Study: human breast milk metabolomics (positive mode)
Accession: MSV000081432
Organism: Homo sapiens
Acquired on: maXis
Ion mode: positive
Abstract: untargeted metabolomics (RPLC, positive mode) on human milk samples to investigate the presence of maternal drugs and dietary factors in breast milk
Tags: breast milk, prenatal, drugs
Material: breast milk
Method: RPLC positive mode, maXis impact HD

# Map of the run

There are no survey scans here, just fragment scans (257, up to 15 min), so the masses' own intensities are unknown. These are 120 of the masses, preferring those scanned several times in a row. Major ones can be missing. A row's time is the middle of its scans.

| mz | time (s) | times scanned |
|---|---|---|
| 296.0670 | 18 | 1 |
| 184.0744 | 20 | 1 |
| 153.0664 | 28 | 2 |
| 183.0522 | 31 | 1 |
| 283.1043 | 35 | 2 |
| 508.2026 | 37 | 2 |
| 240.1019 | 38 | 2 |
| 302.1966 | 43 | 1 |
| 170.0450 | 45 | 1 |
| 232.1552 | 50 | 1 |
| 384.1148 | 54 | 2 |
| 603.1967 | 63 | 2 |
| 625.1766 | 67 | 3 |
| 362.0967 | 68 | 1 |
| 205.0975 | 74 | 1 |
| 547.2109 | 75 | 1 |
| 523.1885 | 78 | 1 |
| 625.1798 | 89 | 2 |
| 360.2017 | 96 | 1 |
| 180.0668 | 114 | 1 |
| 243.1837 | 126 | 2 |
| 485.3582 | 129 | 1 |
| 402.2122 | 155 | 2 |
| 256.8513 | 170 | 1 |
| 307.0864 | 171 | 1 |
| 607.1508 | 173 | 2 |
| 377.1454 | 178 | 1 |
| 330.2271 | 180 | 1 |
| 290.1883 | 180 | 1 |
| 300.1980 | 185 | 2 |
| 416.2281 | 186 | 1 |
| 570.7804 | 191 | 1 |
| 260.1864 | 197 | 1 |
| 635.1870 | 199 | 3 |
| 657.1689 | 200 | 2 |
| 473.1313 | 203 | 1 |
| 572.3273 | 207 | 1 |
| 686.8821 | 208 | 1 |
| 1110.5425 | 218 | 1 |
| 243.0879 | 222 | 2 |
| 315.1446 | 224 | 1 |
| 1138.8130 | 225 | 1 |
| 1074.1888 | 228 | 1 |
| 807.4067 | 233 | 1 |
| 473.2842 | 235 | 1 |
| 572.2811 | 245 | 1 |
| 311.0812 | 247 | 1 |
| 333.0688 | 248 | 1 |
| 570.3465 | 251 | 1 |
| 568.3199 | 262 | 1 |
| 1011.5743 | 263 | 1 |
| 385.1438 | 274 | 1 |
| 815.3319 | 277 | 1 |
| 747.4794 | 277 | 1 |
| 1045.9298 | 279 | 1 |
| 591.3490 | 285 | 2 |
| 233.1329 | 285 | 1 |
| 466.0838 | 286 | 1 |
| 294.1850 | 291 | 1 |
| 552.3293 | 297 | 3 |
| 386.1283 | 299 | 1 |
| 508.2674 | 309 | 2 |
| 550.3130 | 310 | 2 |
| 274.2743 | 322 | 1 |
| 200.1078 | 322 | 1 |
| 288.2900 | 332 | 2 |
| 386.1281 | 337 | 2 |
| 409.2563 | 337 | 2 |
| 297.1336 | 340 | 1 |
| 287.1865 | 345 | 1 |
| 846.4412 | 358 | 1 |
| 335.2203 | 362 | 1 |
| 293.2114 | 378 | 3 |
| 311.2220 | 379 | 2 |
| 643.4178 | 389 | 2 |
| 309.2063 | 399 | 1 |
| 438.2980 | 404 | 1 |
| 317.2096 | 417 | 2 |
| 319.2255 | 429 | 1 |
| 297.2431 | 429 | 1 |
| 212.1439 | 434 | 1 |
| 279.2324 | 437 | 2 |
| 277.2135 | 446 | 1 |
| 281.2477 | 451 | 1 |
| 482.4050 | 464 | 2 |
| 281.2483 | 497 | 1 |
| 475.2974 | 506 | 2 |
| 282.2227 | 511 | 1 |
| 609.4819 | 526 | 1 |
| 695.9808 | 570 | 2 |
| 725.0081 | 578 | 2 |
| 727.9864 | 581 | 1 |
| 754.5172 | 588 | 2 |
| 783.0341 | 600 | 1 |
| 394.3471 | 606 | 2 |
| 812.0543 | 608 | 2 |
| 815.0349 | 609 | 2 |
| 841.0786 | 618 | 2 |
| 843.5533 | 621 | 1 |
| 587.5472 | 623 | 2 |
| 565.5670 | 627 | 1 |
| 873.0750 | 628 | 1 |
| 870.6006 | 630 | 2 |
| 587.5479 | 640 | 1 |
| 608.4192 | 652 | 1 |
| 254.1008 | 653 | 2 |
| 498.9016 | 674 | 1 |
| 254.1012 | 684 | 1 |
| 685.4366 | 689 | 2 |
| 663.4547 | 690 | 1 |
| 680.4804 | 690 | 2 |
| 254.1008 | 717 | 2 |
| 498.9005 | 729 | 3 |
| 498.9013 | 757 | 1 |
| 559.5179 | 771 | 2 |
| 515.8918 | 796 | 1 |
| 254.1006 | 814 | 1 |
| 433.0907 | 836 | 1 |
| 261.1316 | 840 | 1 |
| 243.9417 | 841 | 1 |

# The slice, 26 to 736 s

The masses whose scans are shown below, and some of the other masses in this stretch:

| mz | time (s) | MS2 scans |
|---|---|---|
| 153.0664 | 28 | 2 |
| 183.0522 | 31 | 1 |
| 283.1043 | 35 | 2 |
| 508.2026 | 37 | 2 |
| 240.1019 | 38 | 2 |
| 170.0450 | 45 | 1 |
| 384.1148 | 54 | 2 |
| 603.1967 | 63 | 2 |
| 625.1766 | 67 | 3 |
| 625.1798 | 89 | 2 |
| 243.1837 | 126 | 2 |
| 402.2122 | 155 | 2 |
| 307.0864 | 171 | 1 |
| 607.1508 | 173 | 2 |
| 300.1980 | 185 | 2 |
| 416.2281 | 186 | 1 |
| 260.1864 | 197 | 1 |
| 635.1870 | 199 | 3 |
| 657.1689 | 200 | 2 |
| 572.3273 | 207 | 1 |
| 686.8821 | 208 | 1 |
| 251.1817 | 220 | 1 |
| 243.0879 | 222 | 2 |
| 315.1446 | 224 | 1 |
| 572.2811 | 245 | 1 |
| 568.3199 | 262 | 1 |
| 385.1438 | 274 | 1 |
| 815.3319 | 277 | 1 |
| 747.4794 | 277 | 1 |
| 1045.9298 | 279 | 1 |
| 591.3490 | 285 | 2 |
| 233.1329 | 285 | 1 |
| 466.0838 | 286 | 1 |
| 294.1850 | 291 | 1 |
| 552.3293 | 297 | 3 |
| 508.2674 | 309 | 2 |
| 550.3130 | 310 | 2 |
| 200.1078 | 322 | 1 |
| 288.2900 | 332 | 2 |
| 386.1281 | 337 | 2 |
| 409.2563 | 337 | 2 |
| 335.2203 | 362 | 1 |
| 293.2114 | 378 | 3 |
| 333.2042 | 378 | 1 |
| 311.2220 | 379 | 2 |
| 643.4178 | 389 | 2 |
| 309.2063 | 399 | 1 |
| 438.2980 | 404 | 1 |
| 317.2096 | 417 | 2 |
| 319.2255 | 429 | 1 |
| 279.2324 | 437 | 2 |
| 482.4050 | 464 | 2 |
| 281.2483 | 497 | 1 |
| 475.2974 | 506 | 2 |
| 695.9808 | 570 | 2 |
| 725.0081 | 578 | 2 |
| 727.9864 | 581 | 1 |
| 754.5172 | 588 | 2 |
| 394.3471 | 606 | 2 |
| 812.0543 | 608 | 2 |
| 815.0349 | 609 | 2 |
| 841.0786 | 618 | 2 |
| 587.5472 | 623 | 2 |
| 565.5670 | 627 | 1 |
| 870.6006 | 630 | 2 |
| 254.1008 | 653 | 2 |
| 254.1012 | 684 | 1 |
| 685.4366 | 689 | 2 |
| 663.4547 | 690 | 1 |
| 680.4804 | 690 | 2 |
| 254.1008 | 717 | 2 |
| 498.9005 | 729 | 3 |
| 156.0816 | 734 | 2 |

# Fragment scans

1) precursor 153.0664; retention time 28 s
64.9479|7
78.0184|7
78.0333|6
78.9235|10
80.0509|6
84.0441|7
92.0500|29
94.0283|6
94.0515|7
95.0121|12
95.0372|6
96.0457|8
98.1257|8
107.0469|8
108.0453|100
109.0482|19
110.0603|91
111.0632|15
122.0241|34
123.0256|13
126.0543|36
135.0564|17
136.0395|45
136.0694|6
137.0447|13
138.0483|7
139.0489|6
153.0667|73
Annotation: C7H8N2O2, seen as [M+H]+; assigned to N1-Methyl-2-pyridone-5-carboxamide, Cn1cc(C(N)=O)ccc1=O. Likely class: Pyridines and derivatives.
Candidates for C7H8N2O2 [M+H]+, with the chance of each:
94% N1-Methyl-2-pyridone-5-carboxamide, Cn1cc(C(N)=O)ccc1=O
6% something else
Fragment ions:
78.0333 = C5H4N+ loss of C2H5NO2
80.0509 = C5H6N+ loss of C2H3NO2
84.0441 = C4H6NO+ loss of C3H3NO
92.0500 = C6H6N+ loss of CH3NO2
94.0283 = C5H4NO+ loss of C2H5NO
95.0121 = C5H3O2+ loss of C2H6N2
96.0457 = C5H6NO+ loss of C2H3NO
108.0453 = C6H6NO+ loss of CH3NO
110.0603 = C6H8NO+ loss of HNCO
122.0241 = C6H4NO2+ loss of CH5N
126.0543 = C6H8NO2+ loss of HCN
135.0564 = C7H7N2O+ loss of H2O
136.0395 = C7H6NO2+ loss of NH3
139.0489 = C6H7N2O2+ loss of CH2
153.0667 = C7H9N2O2+ (precursor)

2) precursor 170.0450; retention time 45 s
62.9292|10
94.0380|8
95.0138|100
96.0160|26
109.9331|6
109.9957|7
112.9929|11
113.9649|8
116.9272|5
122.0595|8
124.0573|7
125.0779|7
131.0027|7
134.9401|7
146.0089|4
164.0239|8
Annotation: Ion formula C7H8NO4+; adduct and structure open.
Fragment ions:
95.0138 = C5H3O2+ loss of C2H5NO2

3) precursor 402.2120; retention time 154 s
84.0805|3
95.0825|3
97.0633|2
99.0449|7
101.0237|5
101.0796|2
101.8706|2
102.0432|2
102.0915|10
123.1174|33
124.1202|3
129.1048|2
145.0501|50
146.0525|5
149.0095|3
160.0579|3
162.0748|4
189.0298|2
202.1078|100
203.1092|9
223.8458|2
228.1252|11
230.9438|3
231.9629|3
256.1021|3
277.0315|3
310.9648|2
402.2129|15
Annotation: C19H32NO8+; most likely C19H31NO8 as [M+H]+. No structure assigned. Likely class: Carboxylic acids and derivatives.
Candidates for C19H31NO8 [M+H]+, with the chance of each:
22% CC1(C)CC(OC(=O)CCC(=O)O)CC(C)(C)N1CCOC(=O)CCC(=O)O (in silico)
78% something else
Fragment ions:
99.0449 = C5H7O2+
101.0237 = C4H5O3+
102.0915 = C5H12NO+
123.1174 = C9H15+
145.0501 = C6H9O4+
202.1078 = C9H16NO4+
228.1252 = C11H18NO4+ loss of C8H14O4
402.2129 = C19H32NO8+ (precursor)

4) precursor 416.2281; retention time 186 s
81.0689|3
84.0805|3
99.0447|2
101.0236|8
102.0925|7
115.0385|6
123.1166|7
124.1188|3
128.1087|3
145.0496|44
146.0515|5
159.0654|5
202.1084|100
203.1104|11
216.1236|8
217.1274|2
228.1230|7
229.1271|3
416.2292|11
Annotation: C20H34NO8+; most likely C20H33NO8 as [M+H]+. No structure assigned.
Candidates for C20H33NO8 [M+H]+, with the chance of each:
21% COC(=O)CCC(=O)OC1CC(C)(C)N(CCOC(=O)CCC(=O)O)C(C)(C)C1 (in silico)
79% something else
Fragment ions:
101.0236 = C4H5O3+
102.0925 = C5H12NO+
115.0385 = C5H7O3+
123.1166 = C9H15+
145.0496 = C6H9O4+
159.0654 = C7H11O4+
202.1084 = C9H16NO4+
216.1236 = C10H18NO4+
228.1230 = C11H18NO4+ loss of C9H16O4
416.2292 = C20H34NO8+ (precursor)

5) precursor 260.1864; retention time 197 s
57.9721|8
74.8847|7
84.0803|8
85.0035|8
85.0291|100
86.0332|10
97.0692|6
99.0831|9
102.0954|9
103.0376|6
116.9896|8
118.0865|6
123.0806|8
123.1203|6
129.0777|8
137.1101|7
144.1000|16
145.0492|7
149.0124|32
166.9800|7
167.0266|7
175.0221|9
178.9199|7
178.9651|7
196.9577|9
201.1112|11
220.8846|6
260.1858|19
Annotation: Ion formula C13H26NO4+; adduct and structure open. Likely class: Fatty Acyls.
Fragment ions:
84.0803 = C5H10N+ loss of C8H16O4
85.0291 = C4H5O2+ loss of C9H21NO2
103.0376 = C4H7O3+ loss of C9H19NO
118.0865 = C5H12NO2+ loss of C8H14O2
123.0806 = C8H11O+
145.0492 = C6H9O4+ loss of C7H17N
201.1112 = C10H17O4+ loss of C3H9N
260.1858 = C13H26NO4+ (precursor)

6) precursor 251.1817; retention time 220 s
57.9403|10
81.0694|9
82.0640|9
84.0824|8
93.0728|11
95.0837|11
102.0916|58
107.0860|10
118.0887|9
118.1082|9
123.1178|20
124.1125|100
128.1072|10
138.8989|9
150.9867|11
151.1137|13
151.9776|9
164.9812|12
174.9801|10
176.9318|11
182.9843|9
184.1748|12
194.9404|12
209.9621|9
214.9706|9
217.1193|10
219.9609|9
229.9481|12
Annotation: Small ions: 123.1178 C9H15+, 107.0860 C8H11+.

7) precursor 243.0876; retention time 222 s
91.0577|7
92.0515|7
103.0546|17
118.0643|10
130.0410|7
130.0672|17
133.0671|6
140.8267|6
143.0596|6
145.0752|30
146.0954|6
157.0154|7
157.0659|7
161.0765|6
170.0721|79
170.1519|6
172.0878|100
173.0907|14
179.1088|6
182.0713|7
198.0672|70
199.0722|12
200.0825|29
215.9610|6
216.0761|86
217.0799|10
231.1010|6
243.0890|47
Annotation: [M+H]+ of C12H10N4O2. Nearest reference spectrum lumichrome, Cc1cc2nc3nc(O)nc(O)c3nc2cc1C; the fit is partial, so an isomer is as likely.
Fragment ions:
103.0546 = C8H7+ loss of C4H4N4O2
118.0643 = C8H8N+ loss of C4H3N3O2
145.0752 = C9H9N2+ loss of C3H2N2O2
170.0721 = C10H8N3+ loss of C2H3NO2
172.0878 = C10H10N3+ loss of C2HNO2
182.0713 = C11H8N3+ loss of CH3NO2
198.0672 = C11H8N3O+ loss of CH3NO
200.0825 = C11H10N3O+ loss of HNCO
216.0761 = C11H10N3O2+ loss of HCN
243.0890 = C12H11N4O2+ (precursor)

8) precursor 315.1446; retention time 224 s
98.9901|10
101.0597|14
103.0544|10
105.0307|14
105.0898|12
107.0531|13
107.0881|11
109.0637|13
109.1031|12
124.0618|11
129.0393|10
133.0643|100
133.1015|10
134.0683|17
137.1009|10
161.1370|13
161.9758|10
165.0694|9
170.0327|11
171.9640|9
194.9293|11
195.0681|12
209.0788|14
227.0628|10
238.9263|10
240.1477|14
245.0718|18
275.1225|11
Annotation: Small ions: 109.1031 C8H13+, 105.0898 C5H13O2+.

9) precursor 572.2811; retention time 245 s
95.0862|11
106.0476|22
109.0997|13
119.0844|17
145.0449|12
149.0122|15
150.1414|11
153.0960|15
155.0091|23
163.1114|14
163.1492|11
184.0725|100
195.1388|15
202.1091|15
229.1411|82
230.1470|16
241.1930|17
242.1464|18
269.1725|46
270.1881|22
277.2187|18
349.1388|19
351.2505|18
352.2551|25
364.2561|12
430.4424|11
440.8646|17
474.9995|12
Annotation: Small ions: 163.1492 C12H19+, 95.0862 C7H11+.

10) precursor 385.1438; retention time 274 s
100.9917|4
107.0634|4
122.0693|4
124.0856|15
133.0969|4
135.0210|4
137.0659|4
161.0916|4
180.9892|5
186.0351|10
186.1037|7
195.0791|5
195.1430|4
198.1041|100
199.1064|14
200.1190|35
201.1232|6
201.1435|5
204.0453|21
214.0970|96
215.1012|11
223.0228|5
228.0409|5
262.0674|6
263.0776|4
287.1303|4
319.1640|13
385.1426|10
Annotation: C18H21N6O2S+; most likely C18H20N6O2S as [M+H]+. No structure assigned. Likely class: Benzene and substituted derivatives.
Candidates for C18H20N6O2S [M+H]+, with the chance of each:
23% Cc1cc(C)nc(Nc2ccc(S(=O)(=O)Nc3nc(C)cc(C)n3)cc2)n1 (in silico)
77% something else
Fragment ions:
107.0634 = C3H11N2S+
124.0856 = C6H10N3+
133.0969 = C5H13N2O2+
186.1037 = C11H12N3+ loss of C7H9N3O2S
200.1190 = C12H14N3+ loss of C6H7N3O2S
214.0970 = C12H12N3O+ loss of C6H9N3OS
319.1640 = C18H19N6+ loss of H2O2S
385.1426 = C18H21N6O2S+ (precursor)

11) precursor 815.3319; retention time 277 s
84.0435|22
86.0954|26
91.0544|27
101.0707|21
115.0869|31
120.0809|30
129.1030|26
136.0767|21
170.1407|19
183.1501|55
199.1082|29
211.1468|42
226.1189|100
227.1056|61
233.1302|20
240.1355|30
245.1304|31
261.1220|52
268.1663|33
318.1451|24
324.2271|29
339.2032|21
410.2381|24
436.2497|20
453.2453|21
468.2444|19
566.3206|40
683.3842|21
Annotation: Small ions: 115.0869 C5H11N2O+, 101.0707 C4H9N2O+, 86.0954 C5H12N+. Possible markers: 86.0954 (leucine or isoleucine immonium).

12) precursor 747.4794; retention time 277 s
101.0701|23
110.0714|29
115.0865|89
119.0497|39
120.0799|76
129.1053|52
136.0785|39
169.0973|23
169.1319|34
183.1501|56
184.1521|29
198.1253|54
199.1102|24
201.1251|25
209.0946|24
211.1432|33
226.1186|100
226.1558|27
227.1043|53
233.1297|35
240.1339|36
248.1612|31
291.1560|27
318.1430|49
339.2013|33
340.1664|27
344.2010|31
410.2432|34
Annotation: Small ions: 115.0865 C5H11N2O+, 101.0701 C4H9N2O+.

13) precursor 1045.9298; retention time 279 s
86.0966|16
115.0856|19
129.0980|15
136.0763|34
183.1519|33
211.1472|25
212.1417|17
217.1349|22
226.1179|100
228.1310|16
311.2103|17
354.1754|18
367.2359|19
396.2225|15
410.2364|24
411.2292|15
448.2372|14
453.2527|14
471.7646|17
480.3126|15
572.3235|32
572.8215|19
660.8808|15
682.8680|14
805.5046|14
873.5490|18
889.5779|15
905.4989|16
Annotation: Small ions: 115.0856 C5H11N2O+, 86.0966 C5H12N+. Possible markers: 86.0966 (leucine or isoleucine immonium).

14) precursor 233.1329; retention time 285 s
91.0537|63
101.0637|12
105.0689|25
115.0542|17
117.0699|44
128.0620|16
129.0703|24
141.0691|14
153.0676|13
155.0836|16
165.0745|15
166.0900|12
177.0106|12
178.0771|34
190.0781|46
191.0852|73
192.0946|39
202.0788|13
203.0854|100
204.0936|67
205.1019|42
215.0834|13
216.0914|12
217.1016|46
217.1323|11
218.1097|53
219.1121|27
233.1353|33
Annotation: Ion formula C18H17+; adduct and structure open. Likely class: Dibenzocycloheptenes.
Fragment ions:
91.0537 = C7H7+ loss of C11H10
105.0689 = C8H9+ loss of C10H8
115.0542 = C9H7+ loss of C9H10
117.0699 = C9H9+ loss of C9H8
129.0703 = C10H9+ loss of C8H8
141.0691 = C11H9+ loss of C7H8
191.0852 = C15H11+ loss of C3H6
203.0854 = C16H11+ loss of C2H6
205.1019 = C16H13+ loss of C2H4
217.1016 = C17H13+ loss of CH4
233.1353 = C18H17+ (precursor)

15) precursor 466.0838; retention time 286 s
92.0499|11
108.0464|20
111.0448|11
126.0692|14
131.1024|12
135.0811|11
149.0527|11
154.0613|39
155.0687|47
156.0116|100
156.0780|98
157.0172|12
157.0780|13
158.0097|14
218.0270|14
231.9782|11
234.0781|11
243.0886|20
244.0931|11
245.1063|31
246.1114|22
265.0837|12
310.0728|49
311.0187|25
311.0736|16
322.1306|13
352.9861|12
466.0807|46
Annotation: Ion formula probably C18H20N5O6S2+. A better scan would help confirm this.
Candidates for C18H19N5O6S2 [M+H]+, with the chance of each:
12% COc1cc(NS(=O)(=O)c2ccc(NS(=O)(=O)c3ccc(N)cc3)cc2)nc(OC)n1
10% COc1ncnc(NS(=O)(=O)c2ccc(NS(=O)(=O)c3ccc(N)cc3)cc2)c1OC
78% something else
Fragment ions:
92.0499 = C6H6N+
111.0448 = C6H7O2+
135.0811 = C9H11O+
154.0613 = C6H8N3O2+
156.0116 = C6H6NO2S+
156.0780 = C6H10N3O2+
157.0780 = C10H9N2+
466.0807 = C18H20N5O6S2+ (precursor)

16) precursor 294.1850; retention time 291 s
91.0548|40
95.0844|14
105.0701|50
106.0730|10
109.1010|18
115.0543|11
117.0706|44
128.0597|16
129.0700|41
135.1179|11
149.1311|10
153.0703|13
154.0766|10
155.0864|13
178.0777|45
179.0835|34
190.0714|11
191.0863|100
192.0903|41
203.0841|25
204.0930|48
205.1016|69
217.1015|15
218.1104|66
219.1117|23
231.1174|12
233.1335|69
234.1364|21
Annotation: Ion formula C20H24NO+; adduct and structure open. Likely class: Dibenzocycloheptenes.
Fragment ions:
91.0548 = C7H7+
95.0844 = C7H11+ loss of C13H13NO
105.0701 = C8H9+ loss of C12H15NO
109.1010 = C8H13+ loss of C12H11NO
115.0543 = C9H7+ loss of C11H17NO
117.0706 = C9H9+ loss of C11H15NO
129.0700 = C10H9+ loss of C10H15NO
135.1179 = C10H15+ loss of C10H9NO
153.0703 = C12H9+ loss of C8H15NO
155.0864 = C12H11+ loss of C8H13NO
191.0863 = C15H11+ loss of C5H13NO
205.1016 = C16H13+ loss of C4H11NO
217.1015 = C17H13+
231.1174 = C18H15+
233.1335 = C18H17+ loss of C2H7NO

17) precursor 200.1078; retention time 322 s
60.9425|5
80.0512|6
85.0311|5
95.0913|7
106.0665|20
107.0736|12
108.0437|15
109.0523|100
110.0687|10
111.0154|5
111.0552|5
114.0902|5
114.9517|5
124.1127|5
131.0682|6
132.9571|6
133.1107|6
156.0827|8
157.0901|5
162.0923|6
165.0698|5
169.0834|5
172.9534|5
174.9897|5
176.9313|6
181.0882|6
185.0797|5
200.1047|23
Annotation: C13H14NO+; most likely C13H13NO as [M+H]+. No structure assigned.
Candidates for C13H13NO [M+H]+, with the chance of each:
15% p-(p-Toluidino)phenol, Cc1ccc(Nc2ccc(O)cc2)cc1
85% something else
Fragment ions:
80.0512 = C5H6N+ loss of C8H8O
106.0665 = C7H8N+ loss of C6H6O
108.0437 = C6H6NO+ loss of C7H8
156.0827 = C11H10N+ loss of C2H4O
162.0923 = C10H12NO+ loss of C3H2
165.0698 = C13H9+ loss of H2O + NH3

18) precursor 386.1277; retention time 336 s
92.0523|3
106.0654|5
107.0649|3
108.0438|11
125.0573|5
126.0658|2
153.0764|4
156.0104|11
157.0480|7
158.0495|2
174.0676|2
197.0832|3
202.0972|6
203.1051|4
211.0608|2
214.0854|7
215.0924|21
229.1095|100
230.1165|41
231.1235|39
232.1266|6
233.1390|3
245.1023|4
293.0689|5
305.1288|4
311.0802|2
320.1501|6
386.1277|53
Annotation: C18H20N5O3S+; most likely C18H19N5O3S as [M+H]+. No structure assigned. Likely class: Benzene and substituted derivatives.
Candidates for C18H19N5O3S [M+H]+, with the chance of each:
11% Nc1ccc(S(=O)(=O)Nc2nc3ccccc3nc2N2CCOCC2)cc1
89% something else
Fragment ions:
106.0654 = C7H8N+
108.0438 = C6H6NO+
153.0764 = C6H9N4O+
202.0972 = C11H12N3O+ loss of C7H8N2O2S
215.0924 = C11H11N4O+ loss of C7H9NO2S
229.1095 = C12H13N4O+ loss of C6H7NO2S
231.1235 = C12H15N4O+ loss of C6H5NO2S
320.1501 = C18H18N5O+ loss of H2O2S
386.1277 = C18H20N5O3S+ (precursor)

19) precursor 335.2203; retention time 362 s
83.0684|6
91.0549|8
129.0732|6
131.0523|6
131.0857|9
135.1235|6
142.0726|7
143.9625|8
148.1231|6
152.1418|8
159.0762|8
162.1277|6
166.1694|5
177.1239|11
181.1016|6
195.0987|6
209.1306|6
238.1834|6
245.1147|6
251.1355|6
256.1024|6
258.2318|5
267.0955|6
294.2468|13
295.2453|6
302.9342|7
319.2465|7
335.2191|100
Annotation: Ion formula probably C18H32NaO4+. Another ion of the same compound would help confirm this.

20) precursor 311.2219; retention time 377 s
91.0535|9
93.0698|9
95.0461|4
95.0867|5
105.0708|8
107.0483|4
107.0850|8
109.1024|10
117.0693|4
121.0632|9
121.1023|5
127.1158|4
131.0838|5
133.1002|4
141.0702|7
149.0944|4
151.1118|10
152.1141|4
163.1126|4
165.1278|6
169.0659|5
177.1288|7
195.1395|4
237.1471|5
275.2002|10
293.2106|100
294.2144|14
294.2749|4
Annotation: Ion formula C18H31O4+; adduct and structure open.
Fragment ions:
91.0535 = C7H7+
93.0698 = C7H9+
95.0867 = C7H11+
105.0708 = C8H9+
107.0850 = C8H11+
109.1024 = C8H13+
117.0693 = C9H9+
121.1023 = C9H13+ loss of C9H18O4
141.0702 = C11H9+
151.1118 = C10H15O+ loss of C8H16O3
163.1126 = C11H15O+ loss of C7H16O3
165.1278 = C11H17O+ loss of C7H14O3
177.1288 = C12H17O+ loss of C6H14O3
237.1471 = C14H21O3+ loss of C4H10O
275.2002 = C18H27O2+ loss of 2 H2O
293.2106 = C18H29O3+ loss of H2O

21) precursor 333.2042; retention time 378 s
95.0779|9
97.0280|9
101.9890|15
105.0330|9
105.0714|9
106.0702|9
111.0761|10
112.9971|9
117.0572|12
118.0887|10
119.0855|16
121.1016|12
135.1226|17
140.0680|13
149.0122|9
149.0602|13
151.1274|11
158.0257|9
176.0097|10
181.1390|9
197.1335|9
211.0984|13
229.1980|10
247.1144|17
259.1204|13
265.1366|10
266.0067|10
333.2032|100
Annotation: Ion formula C18H30NaO4+; adduct and structure open. Another ion of the same compound would help confirm this.

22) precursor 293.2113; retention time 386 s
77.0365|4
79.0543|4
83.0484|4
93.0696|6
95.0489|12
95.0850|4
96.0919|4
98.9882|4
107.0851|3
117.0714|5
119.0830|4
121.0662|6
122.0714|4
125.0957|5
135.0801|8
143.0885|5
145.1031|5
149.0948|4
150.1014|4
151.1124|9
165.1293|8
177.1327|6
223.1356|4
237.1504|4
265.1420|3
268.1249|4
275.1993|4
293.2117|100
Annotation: Ion formula C18H29O3+; adduct and structure open.
Fragment ions:
79.0543 = C6H7+
83.0484 = C5H7O+
93.0696 = C7H9+
95.0489 = C6H7O+ loss of C12H22O2
95.0850 = C7H11+ loss of C11H18O3
107.0851 = C8H11+ loss of C10H18O3
117.0714 = C9H9+ loss of C9H20O3
121.0662 = C8H9O+ loss of C10H20O2
125.0957 = C8H13O+ loss of C10H16O2
135.0801 = C9H11O+ loss of C9H18O2
145.1031 = C11H13+ loss of C7H16O3
149.0948 = C10H13O+ loss of C8H16O2
151.1124 = C10H15O+ loss of C8H14O2
165.1293 = C11H17O+ loss of C7H12O2
223.1356 = C13H19O3+ loss of C5H10
237.1504 = C14H21O3+ loss of C4H8
275.1993 = C18H27O2+ loss of H2O
293.2117 = C18H29O3+ (precursor)

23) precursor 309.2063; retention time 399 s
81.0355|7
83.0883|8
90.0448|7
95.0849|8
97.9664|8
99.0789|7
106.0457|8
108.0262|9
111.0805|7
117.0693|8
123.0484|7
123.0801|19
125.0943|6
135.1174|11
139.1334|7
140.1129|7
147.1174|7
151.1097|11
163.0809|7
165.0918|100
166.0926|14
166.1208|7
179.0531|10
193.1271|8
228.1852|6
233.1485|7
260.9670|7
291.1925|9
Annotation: Ion formula C18H29O4+; adduct and structure open.
Fragment ions:
95.0849 = C7H11+
111.0805 = C7H11O+ loss of C11H18O3
117.0693 = C9H9+ loss of C9H20O4
123.0801 = C8H11O+ loss of C10H18O3
135.1174 = C10H15+ loss of C8H14O4
147.1174 = C11H15+ loss of C7H14O4
165.0918 = C10H13O2+ loss of C8H16O2

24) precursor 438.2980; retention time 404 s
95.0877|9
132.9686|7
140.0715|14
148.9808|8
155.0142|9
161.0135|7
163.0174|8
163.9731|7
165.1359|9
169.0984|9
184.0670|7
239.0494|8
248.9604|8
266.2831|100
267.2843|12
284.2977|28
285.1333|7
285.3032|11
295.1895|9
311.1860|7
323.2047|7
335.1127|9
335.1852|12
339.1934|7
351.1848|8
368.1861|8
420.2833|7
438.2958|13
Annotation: Ion formula C21H45NO6P+; adduct and structure open.
Fragment ions:
132.9686 = C3H2O4P+
140.0715 = C7H10NO2+
169.0984 = C6H18O3P+
266.2831 = C18H36N+ loss of C3H9O6P
284.2977 = C18H38NO+ loss of C3H7O5P
339.1934 = C15H32O6P+ loss of C6H13N
438.2958 = C21H45NO6P+ (precursor)

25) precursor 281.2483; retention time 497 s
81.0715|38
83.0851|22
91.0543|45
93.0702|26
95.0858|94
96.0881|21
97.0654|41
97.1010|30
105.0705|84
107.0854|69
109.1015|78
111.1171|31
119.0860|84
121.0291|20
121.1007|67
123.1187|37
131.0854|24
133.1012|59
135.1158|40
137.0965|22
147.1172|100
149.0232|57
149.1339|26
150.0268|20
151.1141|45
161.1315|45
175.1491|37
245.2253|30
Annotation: Ion formula C18H33O2+; adduct and structure open.
Fragment ions:
81.0715 = C6H9+
83.0851 = C6H11+ loss of C12H22O2
91.0543 = C7H7+
93.0702 = C7H9+ loss of C11H24O2
95.0858 = C7H11+ loss of C11H22O2
97.0654 = C6H9O+ loss of C12H24O
97.1010 = C7H13+ loss of C11H20O2
105.0705 = C8H9+
107.0854 = C8H11+ loss of C10H22O2
109.1015 = C8H13+ loss of C10H20O2
111.1171 = C8H15+ loss of C10H18O2
119.0860 = C9H11+
121.1007 = C9H13+ loss of C9H20O2
123.1187 = C9H15+ loss of C9H18O2
131.0854 = C10H11+
133.1012 = C10H13+
135.1158 = C10H15+ loss of C8H18O2
137.0965 = C9H13O+ loss of C9H20O
147.1172 = C11H15+
149.1339 = C11H17+ loss of C7H16O2
245.2253 = C18H29+ loss of 2 H2O

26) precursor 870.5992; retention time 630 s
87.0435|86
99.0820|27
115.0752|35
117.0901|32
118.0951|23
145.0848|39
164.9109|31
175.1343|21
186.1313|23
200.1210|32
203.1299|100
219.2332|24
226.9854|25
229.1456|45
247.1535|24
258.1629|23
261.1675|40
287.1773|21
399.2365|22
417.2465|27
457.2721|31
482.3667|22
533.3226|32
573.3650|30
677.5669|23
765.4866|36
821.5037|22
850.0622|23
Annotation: Small ions: 99.0820 C6H11O+, 87.0435 C4H7O2+.

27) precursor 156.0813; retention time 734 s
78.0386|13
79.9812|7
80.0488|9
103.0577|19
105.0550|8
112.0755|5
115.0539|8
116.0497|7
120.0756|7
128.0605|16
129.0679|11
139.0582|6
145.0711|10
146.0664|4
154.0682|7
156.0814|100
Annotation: Ion formula C11H10N+; adduct and structure open.

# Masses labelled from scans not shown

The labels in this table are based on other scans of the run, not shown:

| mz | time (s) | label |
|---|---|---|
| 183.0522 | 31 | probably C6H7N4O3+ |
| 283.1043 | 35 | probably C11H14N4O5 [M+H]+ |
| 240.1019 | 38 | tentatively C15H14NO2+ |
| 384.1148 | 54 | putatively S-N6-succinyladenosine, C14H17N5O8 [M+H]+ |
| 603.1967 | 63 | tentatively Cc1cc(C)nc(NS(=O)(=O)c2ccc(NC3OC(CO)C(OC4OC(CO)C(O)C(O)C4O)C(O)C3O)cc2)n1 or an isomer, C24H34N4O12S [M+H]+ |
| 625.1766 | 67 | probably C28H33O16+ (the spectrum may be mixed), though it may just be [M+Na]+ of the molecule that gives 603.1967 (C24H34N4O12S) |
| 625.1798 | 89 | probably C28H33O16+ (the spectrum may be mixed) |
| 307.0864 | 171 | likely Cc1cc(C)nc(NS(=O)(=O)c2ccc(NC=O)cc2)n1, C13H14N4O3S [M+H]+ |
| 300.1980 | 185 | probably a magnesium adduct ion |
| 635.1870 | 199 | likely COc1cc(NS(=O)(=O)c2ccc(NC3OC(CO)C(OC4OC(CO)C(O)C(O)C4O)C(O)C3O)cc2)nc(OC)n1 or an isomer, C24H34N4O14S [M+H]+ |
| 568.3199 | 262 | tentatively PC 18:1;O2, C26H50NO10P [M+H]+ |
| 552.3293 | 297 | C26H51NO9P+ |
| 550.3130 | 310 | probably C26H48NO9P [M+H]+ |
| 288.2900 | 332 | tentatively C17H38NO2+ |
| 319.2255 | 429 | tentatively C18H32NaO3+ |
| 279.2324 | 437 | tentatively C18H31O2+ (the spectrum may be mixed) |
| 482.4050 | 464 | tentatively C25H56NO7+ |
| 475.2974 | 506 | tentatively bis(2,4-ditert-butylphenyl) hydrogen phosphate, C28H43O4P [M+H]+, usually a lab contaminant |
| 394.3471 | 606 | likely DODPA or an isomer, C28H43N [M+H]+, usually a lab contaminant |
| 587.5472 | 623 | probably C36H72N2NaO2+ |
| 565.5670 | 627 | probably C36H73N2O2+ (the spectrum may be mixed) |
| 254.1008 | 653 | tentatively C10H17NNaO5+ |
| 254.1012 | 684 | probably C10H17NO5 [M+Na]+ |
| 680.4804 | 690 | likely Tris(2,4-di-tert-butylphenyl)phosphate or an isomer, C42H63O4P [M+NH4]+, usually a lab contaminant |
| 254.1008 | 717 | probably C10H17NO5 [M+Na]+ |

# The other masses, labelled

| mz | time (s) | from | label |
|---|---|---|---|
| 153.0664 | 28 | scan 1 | N1-Methyl-2-pyridone-5-carboxamide, C7H8N2O2 [M+H]+ |
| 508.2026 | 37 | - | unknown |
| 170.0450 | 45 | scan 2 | C7H8NO4+ |
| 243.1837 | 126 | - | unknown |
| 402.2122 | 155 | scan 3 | probably C19H31NO8 [M+H]+ |
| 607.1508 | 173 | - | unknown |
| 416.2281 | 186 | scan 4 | probably C20H33NO8 [M+H]+ |
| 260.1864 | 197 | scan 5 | C13H26NO4+ |
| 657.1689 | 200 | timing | probably [M+Na]+ of the molecule that gives 635.1870 (C24H34N4O14S) |
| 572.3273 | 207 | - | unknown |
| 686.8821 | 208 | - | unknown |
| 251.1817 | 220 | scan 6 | unknown |
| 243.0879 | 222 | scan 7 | tentatively lumichrome or an isomer, C12H10N4O2 [M+H]+ |
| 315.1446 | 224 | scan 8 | unknown |
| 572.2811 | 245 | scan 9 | unknown |
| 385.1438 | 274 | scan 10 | probably C18H20N6O2S [M+H]+ |
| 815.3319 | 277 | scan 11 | unknown |
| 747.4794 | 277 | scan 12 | unknown |
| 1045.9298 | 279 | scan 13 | unknown |
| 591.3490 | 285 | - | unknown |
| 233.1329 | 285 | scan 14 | C18H17+ |
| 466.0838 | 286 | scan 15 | tentatively C18H20N5O6S2+ |
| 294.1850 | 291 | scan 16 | C20H24NO+ |
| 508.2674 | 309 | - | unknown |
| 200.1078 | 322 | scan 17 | probably C13H13NO [M+H]+ |
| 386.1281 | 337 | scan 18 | probably C18H19N5O3S [M+H]+ |
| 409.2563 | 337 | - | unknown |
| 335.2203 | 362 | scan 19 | tentatively C18H32NaO4+ |
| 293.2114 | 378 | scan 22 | C18H29O3+ |
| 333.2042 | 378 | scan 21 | probably C18H30NaO4+ |
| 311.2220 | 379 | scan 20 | C18H31O4+ |
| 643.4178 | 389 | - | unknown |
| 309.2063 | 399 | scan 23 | C18H29O4+ |
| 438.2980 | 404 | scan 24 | C21H45NO6P+ |
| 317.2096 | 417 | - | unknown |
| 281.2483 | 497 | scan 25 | C18H33O2+ |
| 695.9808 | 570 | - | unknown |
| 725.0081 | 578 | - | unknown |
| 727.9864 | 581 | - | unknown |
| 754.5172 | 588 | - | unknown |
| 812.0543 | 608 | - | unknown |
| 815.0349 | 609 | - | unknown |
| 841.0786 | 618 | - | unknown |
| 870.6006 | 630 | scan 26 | unknown |
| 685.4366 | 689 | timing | probably [M+Na]+ of the molecule that gives 680.4804 (likely Tris(2,4-di-tert-butylphenyl)phosphate or an isomer), usually a lab contaminant |
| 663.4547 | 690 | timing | probably [M+H]+ of the molecule that gives 680.4804 (likely Tris(2,4-di-tert-butylphenyl)phosphate or an isomer), usually a lab contaminant |
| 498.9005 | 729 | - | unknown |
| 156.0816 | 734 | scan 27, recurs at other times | probably C11H10N+ (perhaps background, or a peak's tail) |

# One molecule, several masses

- At 199 s, 2 masses probably come from one molecule, likely COc1cc(NS(=O)(=O)c2ccc(NC3OC(CO)C(OC4OC(CO)C(O)C(O)C4O)C(O)C3O)cc2)nc(OC)n1 or an isomer (C24H34N4O14S): 635.1870 [M+H]+ and 657.1689 [M+Na]+.
- At 690 s, 3 masses probably come from one molecule, likely Tris(2,4-di-tert-butylphenyl)phosphate or an isomer (C42H63O4P), usually a lab contaminant: 680.4804 [M+NH4]+, 663.4547 [M+H]+ and 685.4366 [M+Na]+.